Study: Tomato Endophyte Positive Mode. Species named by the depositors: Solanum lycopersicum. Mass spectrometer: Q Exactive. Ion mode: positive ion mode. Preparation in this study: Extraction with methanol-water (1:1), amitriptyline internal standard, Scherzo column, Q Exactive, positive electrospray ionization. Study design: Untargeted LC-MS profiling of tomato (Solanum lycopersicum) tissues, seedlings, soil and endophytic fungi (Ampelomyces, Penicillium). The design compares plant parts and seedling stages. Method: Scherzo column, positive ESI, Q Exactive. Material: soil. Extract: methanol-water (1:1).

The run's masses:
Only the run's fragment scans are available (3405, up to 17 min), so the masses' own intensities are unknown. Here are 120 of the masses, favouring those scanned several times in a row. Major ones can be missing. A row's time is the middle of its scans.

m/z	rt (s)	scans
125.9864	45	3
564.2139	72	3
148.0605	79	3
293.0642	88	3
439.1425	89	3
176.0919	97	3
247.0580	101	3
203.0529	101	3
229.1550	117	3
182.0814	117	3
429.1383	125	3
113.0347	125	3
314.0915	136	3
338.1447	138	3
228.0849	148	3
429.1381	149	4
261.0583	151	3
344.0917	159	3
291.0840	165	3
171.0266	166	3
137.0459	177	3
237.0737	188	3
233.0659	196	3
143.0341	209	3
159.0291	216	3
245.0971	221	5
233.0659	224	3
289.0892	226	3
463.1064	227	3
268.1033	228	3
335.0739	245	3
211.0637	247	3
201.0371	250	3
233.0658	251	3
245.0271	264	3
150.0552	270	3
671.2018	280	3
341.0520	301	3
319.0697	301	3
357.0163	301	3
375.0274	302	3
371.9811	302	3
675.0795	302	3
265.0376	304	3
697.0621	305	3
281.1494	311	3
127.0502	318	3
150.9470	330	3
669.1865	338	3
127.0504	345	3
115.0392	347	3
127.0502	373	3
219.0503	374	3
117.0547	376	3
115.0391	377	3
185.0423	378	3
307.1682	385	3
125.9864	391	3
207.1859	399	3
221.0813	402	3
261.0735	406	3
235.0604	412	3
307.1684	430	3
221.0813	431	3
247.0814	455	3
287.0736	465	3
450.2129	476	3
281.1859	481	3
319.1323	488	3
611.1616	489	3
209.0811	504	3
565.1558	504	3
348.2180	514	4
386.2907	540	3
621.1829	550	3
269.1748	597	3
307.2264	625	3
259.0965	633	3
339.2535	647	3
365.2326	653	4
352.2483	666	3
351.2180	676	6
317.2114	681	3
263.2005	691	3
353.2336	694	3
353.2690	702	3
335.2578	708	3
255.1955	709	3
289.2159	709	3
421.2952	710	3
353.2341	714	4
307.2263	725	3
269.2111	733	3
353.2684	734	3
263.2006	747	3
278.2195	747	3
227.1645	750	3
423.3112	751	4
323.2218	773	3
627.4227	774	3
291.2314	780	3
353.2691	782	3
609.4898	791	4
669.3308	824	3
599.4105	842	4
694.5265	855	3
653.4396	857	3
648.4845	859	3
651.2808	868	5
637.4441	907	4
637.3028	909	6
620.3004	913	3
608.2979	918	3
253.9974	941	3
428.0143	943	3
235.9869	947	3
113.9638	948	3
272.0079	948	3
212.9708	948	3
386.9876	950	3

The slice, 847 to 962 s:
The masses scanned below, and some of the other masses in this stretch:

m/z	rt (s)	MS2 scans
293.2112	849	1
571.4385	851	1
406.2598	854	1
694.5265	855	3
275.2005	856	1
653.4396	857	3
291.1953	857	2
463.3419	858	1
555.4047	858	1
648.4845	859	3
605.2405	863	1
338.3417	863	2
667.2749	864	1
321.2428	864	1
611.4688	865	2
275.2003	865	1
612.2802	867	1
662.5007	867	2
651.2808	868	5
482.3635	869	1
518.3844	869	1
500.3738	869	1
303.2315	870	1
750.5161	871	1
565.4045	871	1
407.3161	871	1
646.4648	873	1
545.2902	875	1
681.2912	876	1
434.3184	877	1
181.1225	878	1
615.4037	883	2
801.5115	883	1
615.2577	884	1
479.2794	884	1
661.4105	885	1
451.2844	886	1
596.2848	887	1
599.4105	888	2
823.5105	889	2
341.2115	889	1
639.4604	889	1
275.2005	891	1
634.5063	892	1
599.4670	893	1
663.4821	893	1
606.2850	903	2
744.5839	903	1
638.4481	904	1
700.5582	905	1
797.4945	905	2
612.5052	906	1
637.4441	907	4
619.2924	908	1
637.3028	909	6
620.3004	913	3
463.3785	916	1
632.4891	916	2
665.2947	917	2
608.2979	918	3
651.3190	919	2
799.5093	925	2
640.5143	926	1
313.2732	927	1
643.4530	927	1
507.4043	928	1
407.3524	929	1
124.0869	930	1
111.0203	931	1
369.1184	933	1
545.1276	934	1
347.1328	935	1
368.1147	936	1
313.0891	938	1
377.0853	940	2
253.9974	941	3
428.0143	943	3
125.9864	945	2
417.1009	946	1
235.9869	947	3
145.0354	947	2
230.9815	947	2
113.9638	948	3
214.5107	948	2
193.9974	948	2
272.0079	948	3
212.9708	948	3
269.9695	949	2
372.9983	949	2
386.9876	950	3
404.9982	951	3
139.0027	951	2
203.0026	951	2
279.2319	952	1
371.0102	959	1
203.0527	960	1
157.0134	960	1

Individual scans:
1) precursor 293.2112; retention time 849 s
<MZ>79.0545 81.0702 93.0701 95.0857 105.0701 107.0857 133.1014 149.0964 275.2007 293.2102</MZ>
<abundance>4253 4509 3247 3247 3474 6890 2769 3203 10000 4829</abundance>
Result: The ion is C18H29O3+.
Annotated peaks:
  m/z 293.2102 C18H29O3+ (precursor)
  m/z 275.2007 C18H27O2+
  m/z 149.0964 C10H13O+
  m/z 133.1014 C10H13+
  m/z 107.0857 C8H11+
  m/z 105.0701 C8H9+
  m/z 95.0857 C7H11+
  m/z 93.0701 C7H9+
  m/z 81.0702 C6H9+
  m/z 79.0545 C6H7+

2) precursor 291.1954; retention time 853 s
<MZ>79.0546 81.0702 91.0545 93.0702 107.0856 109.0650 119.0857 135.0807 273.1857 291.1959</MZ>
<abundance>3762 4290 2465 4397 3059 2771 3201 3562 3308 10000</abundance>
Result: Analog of 8-[3-oxo-2-[(E)-pent-2-enyl]cyclopenten-1-yl]octanoic acid (CCC=CCC1=C(CCCCCCCC(=O)O)CCC1=O); mass difference -2.0157, -H2. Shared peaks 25, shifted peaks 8. So [M+H]+ of C18H26O3. Most simply two fewer hydrogens (one more ring or double bond), position undetermined. The link is tentative.
Annotated peaks:
  m/z 291.1959 C18H27O3+ (precursor)
  m/z 273.1857 C18H25O2+
  m/z 135.0807 C9H11O+
  m/z 119.0857 C9H11+
  m/z 109.0650 C7H9O+
  m/z 107.0856 C8H11+
  m/z 93.0702 C7H9+
  m/z 91.0545 C7H7+
  m/z 81.0702 C6H9+
  m/z 79.0546 C6H7+

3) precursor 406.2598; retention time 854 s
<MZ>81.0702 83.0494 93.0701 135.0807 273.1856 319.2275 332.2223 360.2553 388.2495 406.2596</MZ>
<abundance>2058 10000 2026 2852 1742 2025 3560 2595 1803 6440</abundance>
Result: Best ion formula, uncertain: C23H36NO5+.
Annotated peaks:
  m/z 406.2596 C23H36NO5+ (precursor)
  m/z 388.2495 C23H34NO4+
  m/z 360.2553 C22H34NO3+
  m/z 332.2223 C20H30NO3+
  m/z 319.2275 C20H31O3+
  m/z 273.1856 C18H25O2+
  m/z 135.0807 C9H11O+
  m/z 93.0701 C7H9+
  m/z 83.0494 C5H7O+
  m/z 81.0702 C6H9+

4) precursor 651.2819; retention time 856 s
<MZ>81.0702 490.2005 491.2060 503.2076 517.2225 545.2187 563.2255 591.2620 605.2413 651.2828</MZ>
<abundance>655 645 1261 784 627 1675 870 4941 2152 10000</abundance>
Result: Likely formula C37H38N4O7 ([M+H]+, ion C37H39N4O7+).
Annotated peaks:
  m/z 651.2828 C37H39N4O7+ (precursor)
  m/z 605.2413 C35H33N4O6+
  m/z 591.2620 C35H35N4O5+
  m/z 545.2187 C33H29N4O4+
  m/z 491.2060 C29H31O7+
  m/z 81.0702 C6H9+

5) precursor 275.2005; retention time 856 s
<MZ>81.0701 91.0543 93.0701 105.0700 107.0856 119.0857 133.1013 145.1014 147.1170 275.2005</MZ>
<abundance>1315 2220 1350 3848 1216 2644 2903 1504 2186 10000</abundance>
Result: The ion is C18H27O2+.
Annotated peaks:
  m/z 275.2005 C18H27O2+ (precursor)
  m/z 147.1170 C11H15+
  m/z 145.1014 C11H13+
  m/z 133.1013 C10H13+
  m/z 119.0857 C9H11+
  m/z 107.0856 C8H11+
  m/z 105.0700 C8H9+
  m/z 93.0701 C7H9+
  m/z 91.0543 C7H7+
  m/z 81.0701 C6H9+

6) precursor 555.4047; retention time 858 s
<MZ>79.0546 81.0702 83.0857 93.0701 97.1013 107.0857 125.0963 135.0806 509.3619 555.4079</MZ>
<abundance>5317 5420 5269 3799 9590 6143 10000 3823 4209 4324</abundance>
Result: Best ion formula, uncertain: C35H55O5+.
Annotated peaks:
  m/z 555.4079 C35H55O5+ (precursor)
  m/z 509.3619 C33H49O4+
  m/z 135.0806 C9H11O+
  m/z 125.0963 C8H13O+
  m/z 107.0857 C8H11+
  m/z 97.1013 C7H13+
  m/z 93.0701 C7H9+
  m/z 83.0857 C6H11+
  m/z 81.0702 C6H9+
  m/z 79.0546 C6H7+

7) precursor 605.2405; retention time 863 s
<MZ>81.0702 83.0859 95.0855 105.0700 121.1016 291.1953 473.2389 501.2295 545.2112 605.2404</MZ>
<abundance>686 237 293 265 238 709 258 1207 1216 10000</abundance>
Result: Low-mass fragments fit 121.1016 C9H13+, 105.0700 C8H9+, 95.0855 C7H11+, 83.0859 C6H11+, 81.0702 C6H9+. No confident formula. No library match.

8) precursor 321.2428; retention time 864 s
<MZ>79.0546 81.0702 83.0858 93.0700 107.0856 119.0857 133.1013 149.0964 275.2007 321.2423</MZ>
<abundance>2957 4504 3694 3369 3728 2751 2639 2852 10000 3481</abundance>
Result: The ion is C20H33O3+.
Annotated peaks:
  m/z 321.2423 C20H33O3+ (precursor)
  m/z 275.2007 C18H27O2+
  m/z 149.0964 C10H13O+
  m/z 133.1013 C10H13+
  m/z 119.0857 C9H11+
  m/z 107.0856 C8H11+
  m/z 93.0700 C7H9+
  m/z 83.0858 C6H11+
  m/z 81.0702 C6H9+
  m/z 79.0546 C6H7+

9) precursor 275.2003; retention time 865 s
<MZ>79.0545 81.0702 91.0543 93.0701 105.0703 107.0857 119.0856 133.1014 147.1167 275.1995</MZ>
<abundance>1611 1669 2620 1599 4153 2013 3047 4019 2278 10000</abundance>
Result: The ion is C18H27O2+.
Annotated peaks:
  m/z 275.1995 C18H27O2+ (precursor)
  m/z 147.1167 C11H15+
  m/z 133.1014 C10H13+
  m/z 119.0856 C9H11+
  m/z 107.0857 C8H11+
  m/z 105.0703 C8H9+
  m/z 93.0701 C7H9+
  m/z 91.0543 C7H7+
  m/z 81.0702 C6H9+
  m/z 79.0545 C6H7+

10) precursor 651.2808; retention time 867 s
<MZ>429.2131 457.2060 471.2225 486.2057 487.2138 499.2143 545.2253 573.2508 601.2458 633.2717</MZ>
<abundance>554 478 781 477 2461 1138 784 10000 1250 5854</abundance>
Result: Likely formula C37H38N4O7 ([M+H]+, ion C37H39N4O7+).
Annotated peaks:
  m/z 633.2717 C37H37N4O6+
  m/z 601.2458 C36H33N4O5+
  m/z 573.2508 C35H33N4O4+
  m/z 471.2225 C24H31N4O6+
  m/z 429.2131 C22H29N4O5+

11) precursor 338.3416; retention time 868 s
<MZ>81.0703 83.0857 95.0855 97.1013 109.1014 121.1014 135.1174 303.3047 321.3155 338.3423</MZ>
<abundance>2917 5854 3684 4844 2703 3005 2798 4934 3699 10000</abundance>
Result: Lipid FA 22:1 amide (C22H43NO, [M+H]+); chains and positions are not fixed.
Annotated peaks:
  m/z 338.3423 C22H44NO+ (precursor)
  m/z 321.3155 C22H41O+
  m/z 303.3047 C22H39+
  m/z 135.1174 C10H15+
  m/z 121.1014 C9H13+
  m/z 109.1014 C8H13+
  m/z 97.1013 C7H13+
  m/z 95.0855 C7H11+
  m/z 83.0857 C6H11+
  m/z 81.0703 C6H9+

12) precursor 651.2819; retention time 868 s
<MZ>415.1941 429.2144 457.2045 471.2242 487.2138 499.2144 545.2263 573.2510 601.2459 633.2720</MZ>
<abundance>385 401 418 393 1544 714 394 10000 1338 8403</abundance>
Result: Likely formula C37H38N4O7 ([M+H]+, ion C37H39N4O7+).
Annotated peaks:
  m/z 633.2720 C37H37N4O6+
  m/z 601.2459 C36H33N4O5+
  m/z 573.2510 C35H33N4O4+
  m/z 429.2144 C22H29N4O5+

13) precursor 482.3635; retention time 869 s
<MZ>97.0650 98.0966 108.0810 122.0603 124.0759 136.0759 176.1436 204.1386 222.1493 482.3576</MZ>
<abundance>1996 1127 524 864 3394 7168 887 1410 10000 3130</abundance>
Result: Formula only (level 4): ion C31H48NO3+; adduct uncertain.
Annotated peaks:
  m/z 222.1493 C13H20NO2+
  m/z 204.1386 C13H18NO+
  m/z 176.1436 C12H18N+
  m/z 136.0759 C8H10NO+
  m/z 124.0759 C7H10NO+
  m/z 122.0603 C7H8NO+
  m/z 108.0810 C7H10N+
  m/z 98.0966 C6H12N+
  m/z 97.0650 C6H9O+

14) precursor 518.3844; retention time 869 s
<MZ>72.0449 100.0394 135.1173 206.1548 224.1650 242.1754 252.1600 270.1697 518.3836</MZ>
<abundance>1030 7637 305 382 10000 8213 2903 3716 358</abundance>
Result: Best ion formula, uncertain: C31H52NO5+.
Annotated peaks:
  m/z 518.3836 C31H52NO5+ (precursor)
  m/z 270.1697 C14H24NO4+
  m/z 252.1600 C14H22NO3+
  m/z 242.1754 C13H24NO3+
  m/z 224.1650 C13H22NO2+
  m/z 100.0394 C4H6NO2+
  m/z 72.0449 C3H6NO+

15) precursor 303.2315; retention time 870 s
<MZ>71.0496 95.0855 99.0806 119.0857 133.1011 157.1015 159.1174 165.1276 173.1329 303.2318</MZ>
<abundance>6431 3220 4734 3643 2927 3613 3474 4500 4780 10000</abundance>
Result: Best ion formula, uncertain: C20H31O2+.
Annotated peaks:
  m/z 303.2318 C20H31O2+ (precursor)
  m/z 173.1329 C13H17+
  m/z 165.1276 C11H17O+
  m/z 159.1174 C12H15+
  m/z 157.1015 C12H13+
  m/z 133.1011 C10H13+
  m/z 119.0857 C9H11+
  m/z 99.0806 C6H11O+
  m/z 95.0855 C7H11+
  m/z 71.0496 C4H7O+

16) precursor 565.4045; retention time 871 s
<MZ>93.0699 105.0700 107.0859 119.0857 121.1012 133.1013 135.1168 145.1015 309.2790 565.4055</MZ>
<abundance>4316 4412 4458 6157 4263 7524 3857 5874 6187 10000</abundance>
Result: Likely formula C40H52O2 ([M+H]+, ion C40H53O2+).
Possible structures for C40H52O2 [M+H]+ (probability):
  CC(C#CC1=C(C)CC(O)CC1(C)C)=CC=CC(C)=CC=CC=C(C)C=CC=C(C)C#CC1C(C)=CC(O)CC1(C)C (0.16)
  none of these (0.84)
Annotated peaks:
  m/z 565.4055 C40H53O2+ (precursor)
  m/z 309.2790 C20H37O2+
  m/z 145.1015 C11H13+
  m/z 135.1168 C10H15+
  m/z 133.1013 C10H13+
  m/z 121.1012 C9H13+
  m/z 119.0857 C9H11+
  m/z 107.0859 C8H11+
  m/z 105.0700 C8H9+
  m/z 93.0699 C7H9+

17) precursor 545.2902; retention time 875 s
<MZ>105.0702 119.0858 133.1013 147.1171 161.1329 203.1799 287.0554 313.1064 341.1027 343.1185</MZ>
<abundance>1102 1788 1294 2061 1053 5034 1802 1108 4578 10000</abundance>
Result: Formula candidates: C34H41O6+ 0.60. Assuming C34H41O6+: assigned product ions: 343.1185 C19H19O6+, 341.1027 C19H17O6+, 313.1064 C18H17O5+, 287.0554 C15H11O6+, 203.1799 C15H23+, 161.1329 C12H17+, 147.1171 C11H15+, 133.1013 C10H13+, 119.0858 C9H11+, 105.0702 C8H9+. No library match.

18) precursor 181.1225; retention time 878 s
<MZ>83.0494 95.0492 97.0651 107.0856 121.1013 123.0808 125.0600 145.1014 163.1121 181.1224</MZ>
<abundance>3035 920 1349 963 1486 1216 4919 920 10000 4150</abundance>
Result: The ion is C11H17O2+.
Annotated peaks:
  m/z 181.1224 C11H17O2+ (precursor)
  m/z 163.1121 C11H15O+
  m/z 145.1014 C11H13+
  m/z 125.0600 C7H9O2+
  m/z 123.0808 C8H11O+
  m/z 121.1013 C9H13+
  m/z 107.0856 C8H11+
  m/z 97.0651 C6H9O+
  m/z 95.0492 C6H7O+
  m/z 83.0494 C5H7O+

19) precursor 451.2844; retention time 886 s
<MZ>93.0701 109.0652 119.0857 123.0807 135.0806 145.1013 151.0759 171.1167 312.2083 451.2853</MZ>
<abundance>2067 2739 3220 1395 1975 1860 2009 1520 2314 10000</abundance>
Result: Best ion formula, uncertain: C29H39O4+.
Annotated peaks:
  m/z 451.2853 C29H39O4+ (precursor)
  m/z 312.2083 C21H28O2+•
  m/z 171.1167 C13H15+
  m/z 151.0759 C9H11O2+
  m/z 145.1013 C11H13+
  m/z 135.0806 C9H11O+
  m/z 123.0807 C8H11O+
  m/z 119.0857 C9H11+
  m/z 109.0652 C7H9O+
  m/z 93.0701 C7H9+

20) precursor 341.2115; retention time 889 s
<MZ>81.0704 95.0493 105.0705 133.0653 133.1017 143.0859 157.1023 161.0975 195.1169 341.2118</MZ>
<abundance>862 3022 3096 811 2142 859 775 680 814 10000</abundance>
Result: The ion is C22H29O3+.
Annotated peaks:
  m/z 341.2118 C22H29O3+ (precursor)
  m/z 195.1169 C15H15+
  m/z 157.1023 C12H13+
  m/z 143.0859 C11H11+
  m/z 133.1017 C10H13+
  m/z 133.0653 C9H9O+
  m/z 105.0705 C8H9+
  m/z 95.0493 C6H7O+
  m/z 81.0704 C6H9+

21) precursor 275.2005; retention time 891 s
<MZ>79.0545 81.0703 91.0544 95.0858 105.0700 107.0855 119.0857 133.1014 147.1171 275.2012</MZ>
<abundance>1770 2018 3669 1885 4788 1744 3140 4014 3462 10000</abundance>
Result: The ion is C18H27O2+.
Annotated peaks:
  m/z 275.2012 C18H27O2+ (precursor)
  m/z 147.1171 C11H15+
  m/z 133.1014 C10H13+
  m/z 119.0857 C9H11+
  m/z 107.0855 C8H11+
  m/z 105.0700 C8H9+
  m/z 95.0858 C7H11+
  m/z 91.0544 C7H7+
  m/z 81.0703 C6H9+
  m/z 79.0545 C6H7+

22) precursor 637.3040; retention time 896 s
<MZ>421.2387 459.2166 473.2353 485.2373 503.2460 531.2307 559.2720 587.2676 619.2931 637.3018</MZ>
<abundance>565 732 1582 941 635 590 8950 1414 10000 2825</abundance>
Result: Likely formula C37H40N4O6 ([M+H]+, ion C37H41N4O6+).
Annotated peaks:
  m/z 637.3018 C37H41N4O6+ (precursor)
  m/z 619.2931 C37H39N4O5+
  m/z 587.2676 C36H35N4O4+
  m/z 559.2720 C35H35N4O3+
  m/z 531.2307 C34H31N2O4+
  m/z 503.2460 C32H31N4O2+
  m/z 473.2353 C31H29N4O+

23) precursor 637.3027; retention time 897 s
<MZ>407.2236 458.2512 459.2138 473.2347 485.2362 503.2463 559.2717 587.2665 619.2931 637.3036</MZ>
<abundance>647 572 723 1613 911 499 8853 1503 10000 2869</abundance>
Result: Likely formula C37H40N4O6 ([M+H]+, ion C37H41N4O6+).
Annotated peaks:
  m/z 637.3036 C37H41N4O6+ (precursor)
  m/z 619.2931 C37H39N4O5+
  m/z 587.2665 C36H35N4O4+
  m/z 559.2717 C35H35N4O3+

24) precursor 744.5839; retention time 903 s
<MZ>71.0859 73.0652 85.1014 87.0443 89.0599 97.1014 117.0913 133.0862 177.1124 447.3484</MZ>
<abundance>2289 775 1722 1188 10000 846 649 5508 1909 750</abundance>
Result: Likely formula C38H78O12 ([M+NH4]+, ion C38H82NO12+).
Possible structures for C38H78O12 [M+NH4]+ (probability):
  CCCCCCCCCCCCCCCCOCCOCCOCCOCCOCCOCCOCCOCCOCCOCCOCCO (0.44)
  none of these (0.56)
Annotated peaks:
  m/z 177.1124 C8H17O4+
  m/z 133.0862 C6H13O3+
  m/z 117.0913 C6H13O2+
  m/z 97.1014 C7H13+
  m/z 89.0599 C4H9O2+
  m/z 87.0443 C4H7O2+
  m/z 85.1014 C6H13+
  m/z 73.0652 C4H9O+
  m/z 71.0859 C5H11+

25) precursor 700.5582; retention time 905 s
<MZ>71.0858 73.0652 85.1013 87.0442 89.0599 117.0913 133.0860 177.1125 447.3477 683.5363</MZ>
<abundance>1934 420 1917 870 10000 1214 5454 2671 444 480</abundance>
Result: Likely formula C36H74O11 ([M+NH4]+, ion C36H78NO11+).
Possible structures for C36H74O11 [M+NH4]+ (probability):
  CCCCCCCCCCCCCCCCOCCOCCOCCOCCOCCOCCOCCOCCOCCOCCO (0.50)
  none of these (0.50)
Annotated peaks:
  m/z 177.1125 C8H17O4+
  m/z 133.0860 C6H13O3+
  m/z 117.0913 C6H13O2+
  m/z 89.0599 C4H9O2+
  m/z 87.0442 C4H7O2+
  m/z 85.1013 C6H13+
  m/z 73.0652 C4H9O+
  m/z 71.0858 C5H11+

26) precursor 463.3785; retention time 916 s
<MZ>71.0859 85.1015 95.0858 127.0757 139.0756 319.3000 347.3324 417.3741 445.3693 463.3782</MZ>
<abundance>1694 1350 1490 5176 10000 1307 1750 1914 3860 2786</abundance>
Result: The ion is C29H51O4+.
Annotated peaks:
  m/z 463.3782 C29H51O4+ (precursor)
  m/z 445.3693 C29H49O3+
  m/z 417.3741 C28H49O2+
  m/z 347.3324 C24H43O+
  m/z 319.3000 C22H39O+
  m/z 139.0756 C8H11O2+
  m/z 127.0757 C7H11O2+
  m/z 95.0858 C7H11+
  m/z 85.1015 C6H13+
  m/z 71.0859 C5H11+

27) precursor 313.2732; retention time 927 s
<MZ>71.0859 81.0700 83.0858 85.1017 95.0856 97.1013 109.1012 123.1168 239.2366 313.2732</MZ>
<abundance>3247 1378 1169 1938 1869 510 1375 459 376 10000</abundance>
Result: The ion is C19H37O3+.
Annotated peaks:
  m/z 313.2732 C19H37O3+ (precursor)
  m/z 239.2366 C16H31O+
  m/z 123.1168 C9H15+
  m/z 109.1012 C8H13+
  m/z 97.1013 C7H13+
  m/z 95.0856 C7H11+
  m/z 85.1017 C6H13+
  m/z 83.0858 C6H11+
  m/z 81.0700 C6H9+
  m/z 71.0859 C5H11+

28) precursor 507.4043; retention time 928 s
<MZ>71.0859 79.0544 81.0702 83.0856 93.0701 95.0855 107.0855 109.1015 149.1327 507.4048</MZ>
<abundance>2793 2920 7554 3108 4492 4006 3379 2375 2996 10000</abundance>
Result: The ion is C31H55O5+.
Annotated peaks:
  m/z 507.4048 C31H55O5+ (precursor)
  m/z 149.1327 C11H17+
  m/z 109.1015 C8H13+
  m/z 107.0855 C8H11+
  m/z 95.0855 C7H11+
  m/z 93.0701 C7H9+
  m/z 83.0856 C6H11+
  m/z 81.0702 C6H9+
  m/z 79.0544 C6H7+
  m/z 71.0859 C5H11+

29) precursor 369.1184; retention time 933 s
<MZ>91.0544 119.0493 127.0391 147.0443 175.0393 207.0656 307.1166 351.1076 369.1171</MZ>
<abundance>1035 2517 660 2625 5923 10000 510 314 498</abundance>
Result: The ion is C17H21O9+. Likely class: Cinnamic acids and derivatives.
Annotated peaks:
  m/z 369.1171 C17H21O9+ (precursor)
  m/z 207.0656 C11H11O4+
  m/z 175.0393 C10H7O3+
  m/z 147.0443 C9H7O2+
  m/z 127.0391 C6H7O3+
  m/z 119.0493 C8H7O+
  m/z 91.0544 C7H7+

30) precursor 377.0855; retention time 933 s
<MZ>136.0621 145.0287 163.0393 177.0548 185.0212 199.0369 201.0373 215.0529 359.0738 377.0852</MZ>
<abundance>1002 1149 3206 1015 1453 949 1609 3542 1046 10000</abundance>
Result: Chlorogenic Acid, O=C(C=Cc1ccc(O)c(O)c1)OC1CC(O)(C(=O)O)CC(O)C1O or a close isomer (C16H18O9, [M+Na]+).
Annotated peaks:
  m/z 377.0852 C16H18NaO9+ (precursor)
  m/z 359.0738 C16H16NaO8+
  m/z 215.0529 C7H12NaO6+
  m/z 201.0373 C6H10NaO6+
  m/z 199.0369 C10H8NaO3+
  m/z 185.0212 C9H6NaO3+
  m/z 177.0548 C10H9O3+
  m/z 163.0393 C9H7O3+
  m/z 145.0287 C9H5O2+

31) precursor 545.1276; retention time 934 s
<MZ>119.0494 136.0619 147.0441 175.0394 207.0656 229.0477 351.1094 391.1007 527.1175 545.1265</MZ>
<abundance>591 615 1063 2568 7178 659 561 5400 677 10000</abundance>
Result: Low-mass fragments fit 136.0619 C5H6N5+. No confident formula. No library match.

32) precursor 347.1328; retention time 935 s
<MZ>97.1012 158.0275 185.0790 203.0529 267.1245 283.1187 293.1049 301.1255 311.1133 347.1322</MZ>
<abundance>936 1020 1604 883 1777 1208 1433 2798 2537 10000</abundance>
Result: Losses from the precursor: C6H10O5 to 185.0790. Low-mass fragments fit 97.1012 C7H13+. No confident formula. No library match.

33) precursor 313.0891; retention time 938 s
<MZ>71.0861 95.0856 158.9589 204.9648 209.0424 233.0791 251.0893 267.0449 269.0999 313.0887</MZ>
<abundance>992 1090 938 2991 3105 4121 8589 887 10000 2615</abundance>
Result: Best ion formula, uncertain: C12H18NaO8+.
Annotated peaks:
  m/z 313.0887 C12H18NaO8+ (precursor)
  m/z 269.0999 C11H18NaO6+
  m/z 251.0893 C11H16NaO5+
  m/z 233.0791 C11H14NaO4+
  m/z 209.0424 C8H10NaO5+
  m/z 95.0856 C7H11+
  m/z 71.0861 C5H11+

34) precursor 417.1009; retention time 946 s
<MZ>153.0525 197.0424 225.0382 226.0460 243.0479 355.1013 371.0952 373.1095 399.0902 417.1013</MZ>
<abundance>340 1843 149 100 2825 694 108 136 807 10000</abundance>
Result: Losses from the precursor: H2O to 399.0902. Formula candidates: C15H22NaO12+ 0.84. If right, neutral C15H22O12, [M+Na]+. Assuming C15H22NaO12+: assigned product ions: 399.0902 C15H20NaO11+, 373.1095 C14H22NaO10+, 355.1013 C14H20NaO9+, 243.0479 C8H12NaO7+, 225.0382 C8H10NaO6+, 197.0424 C7H10NaO5+, 153.0525 C6H10NaO3+. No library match.

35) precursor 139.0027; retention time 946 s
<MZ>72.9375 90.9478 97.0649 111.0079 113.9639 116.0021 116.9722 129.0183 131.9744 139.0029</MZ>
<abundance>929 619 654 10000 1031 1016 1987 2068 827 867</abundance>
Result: The ion is C6H3O4+.
Annotated peaks:
  m/z 139.0029 C6H3O4+ (precursor)
  m/z 111.0079 C5H3O3+

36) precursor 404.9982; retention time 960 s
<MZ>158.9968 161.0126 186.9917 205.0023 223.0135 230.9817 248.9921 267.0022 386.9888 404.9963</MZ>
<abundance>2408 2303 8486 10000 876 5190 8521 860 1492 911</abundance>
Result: Losses from the precursor: H2O to 386.9888. Formula candidates: C15H11NaO10P+ 0.90. If right, neutral C15H11O10P, [M+Na]+. Assuming C15H11NaO10P+: assigned ions: 386.9888 C15H9NaO9P+, 248.9921 C9H7NaO5P+, 230.9817 C9H5NaO4P+, 205.0023 C8H7NaO3P+. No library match.

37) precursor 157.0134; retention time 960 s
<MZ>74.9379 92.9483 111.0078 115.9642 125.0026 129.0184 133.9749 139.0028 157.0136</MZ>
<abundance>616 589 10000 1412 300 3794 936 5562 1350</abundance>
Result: The ion is C6H5O5+. Another ion of the same compound would help confirm this.
Annotated peaks:
  m/z 157.0136 C6H5O5+ (precursor)
  m/z 129.0184 C5H5O4+
  m/z 111.0078 C5H3O3+

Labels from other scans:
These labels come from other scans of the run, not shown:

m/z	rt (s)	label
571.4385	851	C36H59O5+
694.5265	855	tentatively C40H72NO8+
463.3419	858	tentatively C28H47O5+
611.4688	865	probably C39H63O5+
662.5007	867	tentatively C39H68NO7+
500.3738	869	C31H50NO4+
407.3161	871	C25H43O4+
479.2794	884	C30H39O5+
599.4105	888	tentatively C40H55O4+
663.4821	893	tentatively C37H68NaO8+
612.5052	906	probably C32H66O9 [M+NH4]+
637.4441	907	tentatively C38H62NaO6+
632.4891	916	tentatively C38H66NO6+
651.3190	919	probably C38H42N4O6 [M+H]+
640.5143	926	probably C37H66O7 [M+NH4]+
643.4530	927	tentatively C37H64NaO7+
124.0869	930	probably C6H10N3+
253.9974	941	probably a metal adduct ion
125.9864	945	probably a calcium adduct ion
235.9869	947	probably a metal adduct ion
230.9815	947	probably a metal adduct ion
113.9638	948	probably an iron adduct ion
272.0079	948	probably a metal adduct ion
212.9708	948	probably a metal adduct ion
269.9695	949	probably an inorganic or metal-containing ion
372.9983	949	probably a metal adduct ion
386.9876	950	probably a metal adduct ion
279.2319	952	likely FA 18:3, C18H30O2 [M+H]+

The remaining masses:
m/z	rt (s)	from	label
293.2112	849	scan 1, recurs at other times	C18H29O3+ (perhaps background, or a peak's tail)
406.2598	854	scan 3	tentatively C23H36NO5+
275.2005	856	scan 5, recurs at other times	C18H27O2+ (perhaps background, or a peak's tail)
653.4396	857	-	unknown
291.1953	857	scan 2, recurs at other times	probably C18H26O3 [M+H]+ (perhaps background, or a peak's tail)
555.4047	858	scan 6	tentatively C35H55O5+
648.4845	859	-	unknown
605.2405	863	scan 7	unknown
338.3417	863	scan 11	FA 22:1 amide, C22H43NO [M+H]+, usually a lab contaminant
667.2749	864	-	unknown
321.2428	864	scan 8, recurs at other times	C20H33O3+ (perhaps background, or a peak's tail)
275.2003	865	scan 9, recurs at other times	C18H27O2+ (perhaps background, or a peak's tail)
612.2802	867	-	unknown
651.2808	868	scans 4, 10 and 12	probably C37H38N4O7 [M+H]+
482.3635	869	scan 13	C31H48NO3+
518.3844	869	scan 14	tentatively C31H52NO5+
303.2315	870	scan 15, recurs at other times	tentatively C20H31O2+ (perhaps background, or a peak's tail)
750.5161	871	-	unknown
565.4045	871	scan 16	probably C40H52O2 [M+H]+
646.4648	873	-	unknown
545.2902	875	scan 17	unknown
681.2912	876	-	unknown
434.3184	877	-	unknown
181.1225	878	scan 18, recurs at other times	C11H17O2+ (perhaps background, or a peak's tail)
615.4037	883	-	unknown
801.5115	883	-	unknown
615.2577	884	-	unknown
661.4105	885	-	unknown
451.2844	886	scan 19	tentatively C29H39O4+
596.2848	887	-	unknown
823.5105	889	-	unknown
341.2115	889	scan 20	C22H29O3+
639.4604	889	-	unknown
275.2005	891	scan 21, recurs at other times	C18H27O2+ (perhaps background, or a peak's tail)
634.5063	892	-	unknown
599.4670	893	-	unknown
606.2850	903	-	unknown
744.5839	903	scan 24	probably C38H78O12 [M+NH4]+
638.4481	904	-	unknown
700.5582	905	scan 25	probably C36H74O11 [M+NH4]+
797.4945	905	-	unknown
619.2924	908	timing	probably [M+H-H2O]+ of the molecule that gives 637.3028 (C37H40N4O6)
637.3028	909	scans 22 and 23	probably C37H40N4O6 [M+H]+
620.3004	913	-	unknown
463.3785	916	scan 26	C29H51O4+
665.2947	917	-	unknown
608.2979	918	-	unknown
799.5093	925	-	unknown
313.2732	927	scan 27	C19H37O3+
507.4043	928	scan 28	C31H55O5+
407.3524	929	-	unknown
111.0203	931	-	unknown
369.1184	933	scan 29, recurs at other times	C17H21O9+ (perhaps background, or a peak's tail)
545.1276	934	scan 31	unknown
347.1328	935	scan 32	unknown
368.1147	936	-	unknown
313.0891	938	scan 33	tentatively C12H18NaO8+
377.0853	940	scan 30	Chlorogenic Acid or an isomer, C16H18O9 [M+Na]+
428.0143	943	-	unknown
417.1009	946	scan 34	unknown
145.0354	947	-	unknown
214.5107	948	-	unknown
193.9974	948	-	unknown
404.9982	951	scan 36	unknown
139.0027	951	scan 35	C6H3O4+
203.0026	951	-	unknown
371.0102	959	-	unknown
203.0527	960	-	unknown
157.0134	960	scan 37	probably C6H5O5+

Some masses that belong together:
- At 909 s, 2 masses probably come from one molecule, C37H40N4O6: 637.3028 [M+H]+ and 619.2924 [M+H-H2O]+.